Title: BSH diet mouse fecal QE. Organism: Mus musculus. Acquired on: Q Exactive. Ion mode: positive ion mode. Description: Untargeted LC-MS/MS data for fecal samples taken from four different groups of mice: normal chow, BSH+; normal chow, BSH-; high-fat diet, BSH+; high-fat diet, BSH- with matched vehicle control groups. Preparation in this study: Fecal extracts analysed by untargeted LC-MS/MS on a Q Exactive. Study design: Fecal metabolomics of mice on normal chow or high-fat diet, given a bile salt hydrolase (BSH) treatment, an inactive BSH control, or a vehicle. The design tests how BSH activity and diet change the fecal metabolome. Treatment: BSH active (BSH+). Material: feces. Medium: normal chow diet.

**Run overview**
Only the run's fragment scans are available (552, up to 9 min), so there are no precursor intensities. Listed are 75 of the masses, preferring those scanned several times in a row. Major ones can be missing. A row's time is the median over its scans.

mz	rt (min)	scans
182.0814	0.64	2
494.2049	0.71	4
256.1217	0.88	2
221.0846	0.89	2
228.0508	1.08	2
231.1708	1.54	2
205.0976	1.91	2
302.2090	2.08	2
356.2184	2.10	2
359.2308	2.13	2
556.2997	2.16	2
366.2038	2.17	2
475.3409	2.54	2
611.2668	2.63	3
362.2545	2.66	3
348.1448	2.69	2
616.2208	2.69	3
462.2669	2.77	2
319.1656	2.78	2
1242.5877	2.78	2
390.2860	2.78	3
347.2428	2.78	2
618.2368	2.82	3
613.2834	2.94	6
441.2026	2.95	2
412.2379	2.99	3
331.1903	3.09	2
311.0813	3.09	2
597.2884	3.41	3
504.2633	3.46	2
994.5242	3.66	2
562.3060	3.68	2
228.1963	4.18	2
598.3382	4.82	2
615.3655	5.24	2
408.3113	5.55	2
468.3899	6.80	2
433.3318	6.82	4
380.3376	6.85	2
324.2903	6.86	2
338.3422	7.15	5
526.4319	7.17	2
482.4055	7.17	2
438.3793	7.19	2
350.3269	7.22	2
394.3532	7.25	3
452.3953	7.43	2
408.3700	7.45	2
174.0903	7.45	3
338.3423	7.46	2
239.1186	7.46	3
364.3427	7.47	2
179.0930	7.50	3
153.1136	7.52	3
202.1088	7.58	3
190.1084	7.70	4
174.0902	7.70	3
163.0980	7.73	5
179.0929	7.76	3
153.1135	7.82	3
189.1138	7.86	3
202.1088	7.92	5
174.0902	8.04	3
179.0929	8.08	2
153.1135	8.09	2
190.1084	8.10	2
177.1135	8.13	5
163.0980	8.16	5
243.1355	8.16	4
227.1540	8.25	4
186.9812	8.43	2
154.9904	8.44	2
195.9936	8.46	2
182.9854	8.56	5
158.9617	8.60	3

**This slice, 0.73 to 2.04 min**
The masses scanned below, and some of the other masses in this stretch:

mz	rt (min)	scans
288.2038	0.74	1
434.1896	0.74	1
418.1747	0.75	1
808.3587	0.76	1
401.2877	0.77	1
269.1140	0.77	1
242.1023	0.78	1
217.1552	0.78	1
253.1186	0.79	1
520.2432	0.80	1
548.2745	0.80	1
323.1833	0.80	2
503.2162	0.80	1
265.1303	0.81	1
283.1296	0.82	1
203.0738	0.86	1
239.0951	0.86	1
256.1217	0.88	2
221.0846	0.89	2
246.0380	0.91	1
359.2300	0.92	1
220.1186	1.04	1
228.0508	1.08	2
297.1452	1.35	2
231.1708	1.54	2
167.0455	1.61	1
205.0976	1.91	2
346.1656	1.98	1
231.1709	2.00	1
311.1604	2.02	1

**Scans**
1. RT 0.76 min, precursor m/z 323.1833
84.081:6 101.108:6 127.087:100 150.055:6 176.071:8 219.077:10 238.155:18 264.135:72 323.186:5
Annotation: Tentative composition C14H23N6O3+.
Annotated peaks:
84.081 C5H10N+
101.108 C5H13N2+
127.087 C6H11N2O+
150.055 C8H8NO2+
176.071 C10H10NO2+
219.077 C11H11N2O3+
238.155 C12H20N3O2+
264.135 C13H18N3O3+
323.186 C14H23N6O3+ (precursor)

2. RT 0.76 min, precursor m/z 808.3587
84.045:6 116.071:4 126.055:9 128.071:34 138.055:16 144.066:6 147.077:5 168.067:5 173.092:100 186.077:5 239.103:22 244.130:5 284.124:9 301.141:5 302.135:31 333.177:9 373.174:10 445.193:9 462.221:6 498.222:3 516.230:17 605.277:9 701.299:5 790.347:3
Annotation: Tentatively CC(=O)NC1C(O)OC(CO)C(O)C1OC(C)C(=O)NC(C)C(=O)NC(CCC(=O)NC(CCCC(N)C(=O)O)C(=O)NC(C)C(=O)NC(C)C(=O)O)C(=O)O or a related isomer (C32H53N7O17, [M+H]+).
Annotated peaks:
84.045 C4H6NO+
126.055 C6H8NO2+
128.071 C6H10NO2+
138.055 C7H8NO2+
144.066 C6H10NO3+
147.077 C5H11N2O3+
173.092 C7H13N2O3+
239.103 C11H15N2O4+
284.124 C12H18N3O5+
301.141 C14H17N6O2+
333.177 C13H25N4O6+
462.221 C18H32N5O9+
701.299 C29H45N6O14+

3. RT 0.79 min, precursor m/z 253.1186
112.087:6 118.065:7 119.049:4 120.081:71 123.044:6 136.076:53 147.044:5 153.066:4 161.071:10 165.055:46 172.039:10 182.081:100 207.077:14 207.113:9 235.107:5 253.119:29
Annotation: Tentatively H-Phe-Ser-OH, NC(Cc1ccccc1)C(=O)NC(CO)C(=O)O or a related isomer (C12H16N2O4, [M+H]+). Class: Carboxylic acids and derivatives.
Ranked candidates for C12H16N2O4 [M+H]+:
H-Phe-Ser-OH, NC(Cc1ccccc1)C(=O)NC(CO)C(=O)O (0.40)
CC(N)C(=O)NC(Cc1ccc(O)cc1)C(=O)O (0.07)
none of these (0.53)
Annotated peaks:
118.065 C8H8N+
119.049 C8H7O+
120.081 C8H10N+
123.044 C7H7O2+
136.076 C8H10NO+
147.044 C9H7O2+
161.071 C9H9N2O+
165.055 C9H9O3+
172.039 C10H6NO2+
182.081 C9H12NO3+
207.077 C10H11N2O3+
207.113 C11H15N2O2+
235.107 C12H15N2O3+
253.119 C12H17N2O4+ (precursor)

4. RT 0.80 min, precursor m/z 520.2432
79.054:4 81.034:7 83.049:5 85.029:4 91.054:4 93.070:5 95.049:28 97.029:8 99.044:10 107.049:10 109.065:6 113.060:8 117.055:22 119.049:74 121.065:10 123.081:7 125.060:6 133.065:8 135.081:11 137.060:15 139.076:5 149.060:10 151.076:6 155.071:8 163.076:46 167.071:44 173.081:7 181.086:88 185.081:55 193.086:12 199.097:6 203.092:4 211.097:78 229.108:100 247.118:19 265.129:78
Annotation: Low-mass fragments fit 155.071 C8H11O3+, 135.081 C9H11O+, 125.060 C7H9O2+, 123.081 C8H11O+, 121.065 C8H9O+, 117.055 C5H9O3+, 113.060 C6H9O2+, 109.065 C7H9O+, 107.049 C7H7O+, 99.044 C5H7O2+, 97.029 C5H5O2+, 95.049 C6H7O+, 93.070 C7H9+, 81.034 C5H5O+. No formula scored well. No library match.

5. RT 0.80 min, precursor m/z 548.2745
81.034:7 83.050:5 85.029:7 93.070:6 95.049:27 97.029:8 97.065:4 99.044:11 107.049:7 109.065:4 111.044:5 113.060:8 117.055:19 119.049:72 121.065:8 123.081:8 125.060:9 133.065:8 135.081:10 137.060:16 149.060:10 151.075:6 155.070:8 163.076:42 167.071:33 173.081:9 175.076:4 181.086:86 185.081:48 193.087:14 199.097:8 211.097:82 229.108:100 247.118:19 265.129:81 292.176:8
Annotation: Low-mass fragments fit 155.070 C8H11O3+, 135.081 C9H11O+, 125.060 C7H9O2+, 123.081 C8H11O+, 121.065 C8H9O+, 117.055 C5H9O3+, 113.060 C6H9O2+, 107.049 C7H7O+, 99.044 C5H7O2+, 97.029 C5H5O2+, 95.049 C6H7O+, 93.070 C7H9+, 85.029 C4H5O2+, 81.034 C5H5O+. Candidate ion formulas, none certain: C22H48NO10P2+ 0.15. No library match.

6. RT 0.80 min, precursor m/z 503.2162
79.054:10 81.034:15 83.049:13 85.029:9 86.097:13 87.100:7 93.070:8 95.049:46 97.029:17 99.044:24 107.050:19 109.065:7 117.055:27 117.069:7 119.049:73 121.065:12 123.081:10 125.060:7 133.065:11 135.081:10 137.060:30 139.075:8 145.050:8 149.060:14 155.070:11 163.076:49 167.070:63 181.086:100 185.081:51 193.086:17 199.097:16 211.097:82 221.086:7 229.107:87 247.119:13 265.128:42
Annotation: Low-mass fragments fit 155.070 C8H11O3+, 135.081 C9H11O+, 125.060 C7H9O2+, 123.081 C8H11O+, 121.065 C8H9O+, 117.069 C9H9+, 117.055 C5H9O3+, 109.065 C7H9O+, 107.050 C7H7O+, 99.044 C5H7O2+, 97.029 C5H5O2+, 95.049 C6H7O+, 93.070 C7H9+, 86.097 C5H12N+, 85.029 C4H5O2+, 83.049 C5H7O+, 81.034 C5H5O+, 79.054 C6H7+. No formula scored well. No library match.

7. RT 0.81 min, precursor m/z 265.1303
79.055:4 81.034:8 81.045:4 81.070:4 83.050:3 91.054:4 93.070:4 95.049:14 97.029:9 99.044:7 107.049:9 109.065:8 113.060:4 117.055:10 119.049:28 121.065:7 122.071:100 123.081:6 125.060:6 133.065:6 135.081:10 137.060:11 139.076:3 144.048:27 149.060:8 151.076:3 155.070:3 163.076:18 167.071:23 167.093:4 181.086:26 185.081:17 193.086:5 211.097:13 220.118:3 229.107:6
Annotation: Low-mass fragments fit 135.081 C9H11O+, 123.081 C8H11O+, 122.071 C6H8N3+, 121.065 C8H9O+, 117.055 C5H9O3+, 109.065 C7H9O+, 107.049 C7H7O+, 99.044 C5H7O2+, 95.049 C6H7O+, 81.034 C5H5O+. No formula scored well. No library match.

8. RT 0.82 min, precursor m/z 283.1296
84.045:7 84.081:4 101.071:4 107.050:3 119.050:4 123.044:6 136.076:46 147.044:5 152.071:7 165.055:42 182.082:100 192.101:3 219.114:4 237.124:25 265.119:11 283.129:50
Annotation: Tentatively Thr-Tyr, CC(O)C(N)C(=O)NC(Cc1ccc(O)cc1)C(=O)O or a related isomer (C13H18N2O5, [M+H]+). Class: Carboxylic acids and derivatives.
Annotated peaks:
84.045 C4H6NO+
101.071 C4H9N2O+
123.044 C7H7O2+
136.076 C8H10NO+
147.044 C9H7O2+
152.071 C8H10NO2+
165.055 C9H9O3+
182.082 C9H12NO3+
237.124 C12H17N2O3+
265.119 C13H17N2O4+
283.129 C13H19N2O5+ (precursor)

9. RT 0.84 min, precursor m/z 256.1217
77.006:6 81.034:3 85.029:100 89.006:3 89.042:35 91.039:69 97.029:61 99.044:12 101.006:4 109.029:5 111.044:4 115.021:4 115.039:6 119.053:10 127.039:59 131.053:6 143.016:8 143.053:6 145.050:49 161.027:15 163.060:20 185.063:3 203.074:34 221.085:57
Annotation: Tentatively IPTG, CC(C)SC1OC(CO)C(O)C(O)C1O (C9H18O5S, [M+NH4]+). Class: Organooxygen compounds.
Ranked candidates for C9H18O5S [M+NH4]+:
IPTG, CC(C)SC1OC(CO)C(O)C(O)C1O (0.59)
2-(hydroxymethyl)-6-propylsulfanyloxane-3,4,5-triol, CCCSC1OC(CO)C(O)C(O)C1O (0.11)
CC(C)SC1OC(C(O)CO)C(O)C1O (0.04)
CCCSC1OC(C(O)CO)C(O)C1O (0.03)
none of these (0.23)
Annotated peaks:
77.006 C2H5OS+
85.029 C4H5O2+
89.042 C4H9S+
91.039 C3H7O3+
97.029 C5H5O2+
99.044 C5H7O2+
101.006 C4H5OS+
109.029 C6H5O2+
111.044 C6H7O2+
115.039 C5H7O3+
119.053 C5H11OS+
127.039 C6H7O3+
131.053 C6H11OS+
143.016 C6H7O2S+
143.053 C7H11OS+
145.050 C6H9O4+
161.027 C6H9O3S+
163.060 C6H11O5+
203.074 C9H15O3S+
221.085 C9H17O4S+

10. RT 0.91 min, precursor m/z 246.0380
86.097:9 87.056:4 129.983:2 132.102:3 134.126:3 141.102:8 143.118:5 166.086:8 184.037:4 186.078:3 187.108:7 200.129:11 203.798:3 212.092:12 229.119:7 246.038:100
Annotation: Low-mass fragments fit 87.056 C3H7N2O+. No formula scored well. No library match.

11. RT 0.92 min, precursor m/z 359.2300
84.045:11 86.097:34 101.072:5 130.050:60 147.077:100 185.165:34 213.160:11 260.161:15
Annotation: Likely formula C16H30N4O5 ([M+H]+, ion C16H31N4O5+). Class: Polypeptides.
Ranked candidates for C16H30N4O5 [M+H]+:
Val-Leu-Gln, CC(C)CC(NC(=O)C(N)C(C)C)C(=O)NC(CCC(N)=O)C(=O)O (0.21)
Val-Ile-Gln, CCC(C)C(NC(=O)C(N)C(C)C)C(=O)NC(CCC(N)=O)C(=O)O (0.12)
none of these (0.67)
Annotated peaks:
84.045 C4H6NO+
86.097 C5H12N+
101.072 C4H9N2O+
130.050 C5H8NO3+
147.077 C5H11N2O3+
185.165 C10H21N2O+
213.160 C11H21N2O2+
260.161 C11H22N3O4+

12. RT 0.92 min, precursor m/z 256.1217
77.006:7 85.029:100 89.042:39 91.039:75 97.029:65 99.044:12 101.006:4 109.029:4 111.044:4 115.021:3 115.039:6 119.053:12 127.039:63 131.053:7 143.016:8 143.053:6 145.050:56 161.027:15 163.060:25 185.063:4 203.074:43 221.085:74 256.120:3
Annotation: Tentatively IPTG, CC(C)SC1OC(CO)C(O)C(O)C1O (C9H18O5S, [M+NH4]+). Class: Organooxygen compounds.
Ranked candidates for C9H18O5S [M+NH4]+:
IPTG, CC(C)SC1OC(CO)C(O)C(O)C1O (0.59)
2-(hydroxymethyl)-6-propylsulfanyloxane-3,4,5-triol, CCCSC1OC(CO)C(O)C(O)C1O (0.11)
CC(C)SC1OC(C(O)CO)C(O)C1O (0.04)
CCCSC1OC(C(O)CO)C(O)C1O (0.03)
none of these (0.23)
Annotated peaks:
77.006 C2H5OS+
85.029 C4H5O2+
89.042 C4H9S+
91.039 C3H7O3+
97.029 C5H5O2+
99.044 C5H7O2+
109.029 C6H5O2+
115.039 C5H7O3+
119.053 C5H11OS+
127.039 C6H7O3+
131.053 C6H11OS+
143.016 C6H7O2S+
143.053 C7H11OS+
145.050 C6H9O4+
161.027 C6H9O3S+
163.060 C6H11O5+
185.063 C9H13O2S+
203.074 C9H15O3S+
221.085 C9H17O4S+
256.120 C9H22NO5S+ (precursor)

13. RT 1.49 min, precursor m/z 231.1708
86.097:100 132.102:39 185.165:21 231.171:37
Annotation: Likely formula C11H22N2O3 ([M+H]+, ion C11H23N2O3+). Class: Carboxylic acids and derivatives.
Ranked candidates for C11H22N2O3 [M+H]+:
Valylleucine, CC(C)CC(NC(=O)C(N)C(C)C)C(=O)O (0.25)
ValylIsoleucine, CCC(C)C(NC(=O)C(N)C(C)C)C(=O)O (0.11)
Leucylvaline, CC(C)CC(N)C(=O)NC(C(=O)O)C(C)C (0.04)
none of these (0.60)
Annotated peaks:
86.097 C5H12N+
132.102 C6H14NO2+
185.165 C10H21N2O+
231.171 C11H23N2O3+ (precursor)

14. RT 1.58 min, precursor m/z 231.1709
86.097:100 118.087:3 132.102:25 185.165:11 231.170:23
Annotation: Tentatively H-Ile-Val-OH, CCC(C)C(N)C(=O)NC(C(=O)O)C(C)C or a related isomer (C11H22N2O3, [M+H]+). Class: Carboxylic acids and derivatives.
Annotated peaks:
86.097 C5H12N+
132.102 C6H14NO2+
185.165 C10H21N2O+
231.170 C11H23N2O3+ (precursor)

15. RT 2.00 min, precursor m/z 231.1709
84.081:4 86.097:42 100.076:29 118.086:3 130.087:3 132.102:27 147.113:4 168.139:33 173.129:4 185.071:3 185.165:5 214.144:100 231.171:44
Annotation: Tentatively 2-(5-aminopentanoylamino)-4-methylpentanoic acid, CC(C)CC(NC(=O)CCCCN)C(=O)O or a related isomer (C11H22N2O3, [M+H]+). Class: Carboxylic acids and derivatives.
Annotated peaks:
84.081 C5H10N+
86.097 C5H12N+
100.076 C5H10NO+
132.102 C6H14NO2+
168.139 C10H18NO+
173.129 C8H17N2O2+
185.165 C10H21N2O+
214.144 C11H20NO3+
231.171 C11H23N2O3+ (precursor)

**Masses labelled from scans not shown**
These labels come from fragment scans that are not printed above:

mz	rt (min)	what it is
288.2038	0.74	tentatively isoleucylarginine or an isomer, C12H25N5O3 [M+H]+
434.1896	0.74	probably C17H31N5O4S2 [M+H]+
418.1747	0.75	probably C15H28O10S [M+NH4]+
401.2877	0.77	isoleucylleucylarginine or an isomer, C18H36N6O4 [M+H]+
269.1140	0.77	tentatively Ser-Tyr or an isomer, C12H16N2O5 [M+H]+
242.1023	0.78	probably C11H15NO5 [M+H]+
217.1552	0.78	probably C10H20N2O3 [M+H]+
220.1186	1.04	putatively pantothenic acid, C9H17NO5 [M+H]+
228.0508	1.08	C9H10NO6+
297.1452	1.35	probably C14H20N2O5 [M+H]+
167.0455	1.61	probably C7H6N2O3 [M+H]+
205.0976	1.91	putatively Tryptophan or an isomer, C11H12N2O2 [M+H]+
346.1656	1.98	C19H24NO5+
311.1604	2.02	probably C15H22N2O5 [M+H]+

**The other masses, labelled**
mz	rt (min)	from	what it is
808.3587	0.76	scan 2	tentatively CC(=O)NC1C(O)OC(CO)C(O)C1OC(C)C(=O)NC(C)C(=O)NC(CCC(=O)NC(CCCC(N)C(=O)O)C(=O)NC(C)C(=O)NC(C)C(=O)O)C(=O)O or an isomer, C32H53N7O17 [M+H]+
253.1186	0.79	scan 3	tentatively H-Phe-Ser-OH or an isomer, C12H16N2O4 [M+H]+
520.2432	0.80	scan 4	unassigned
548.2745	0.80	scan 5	unassigned
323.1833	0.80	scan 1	tentatively C14H23N6O3+
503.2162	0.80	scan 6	unassigned
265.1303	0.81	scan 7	unassigned
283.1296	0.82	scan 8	tentatively Thr-Tyr or an isomer, C13H18N2O5 [M+H]+
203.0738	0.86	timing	probably [M+H-2H2O]+ of the molecule that gives 256.1217 (tentatively IPTG), usually a lab contaminant
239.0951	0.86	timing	probably [M+H]+ of the molecule that gives 256.1217 (tentatively IPTG), usually a lab contaminant
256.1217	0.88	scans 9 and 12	tentatively IPTG, C9H18O5S [M+NH4]+, usually a lab contaminant
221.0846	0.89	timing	probably [M+H-H2O]+ of the molecule that gives 256.1217 (tentatively IPTG), usually a lab contaminant
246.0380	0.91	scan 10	unassigned
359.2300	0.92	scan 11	probably C16H30N4O5 [M+H]+
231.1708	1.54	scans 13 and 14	tentatively H-Ile-Val-OH or an isomer, C11H22N2O3 [M+H]+
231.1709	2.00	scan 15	tentatively 2-(5-aminopentanoylamino)-4-methylpentanoic acid or an isomer, C11H22N2O3 [M+H]+

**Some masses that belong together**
- At 0.88 min, 4 masses probably come from one molecule, tentatively IPTG (C9H18O5S), usually a lab contaminant: 256.1217 [M+NH4]+, 239.0951 [M+H]+, 221.0846 [M+H-H2O]+ and 203.0738 [M+H-2H2O]+.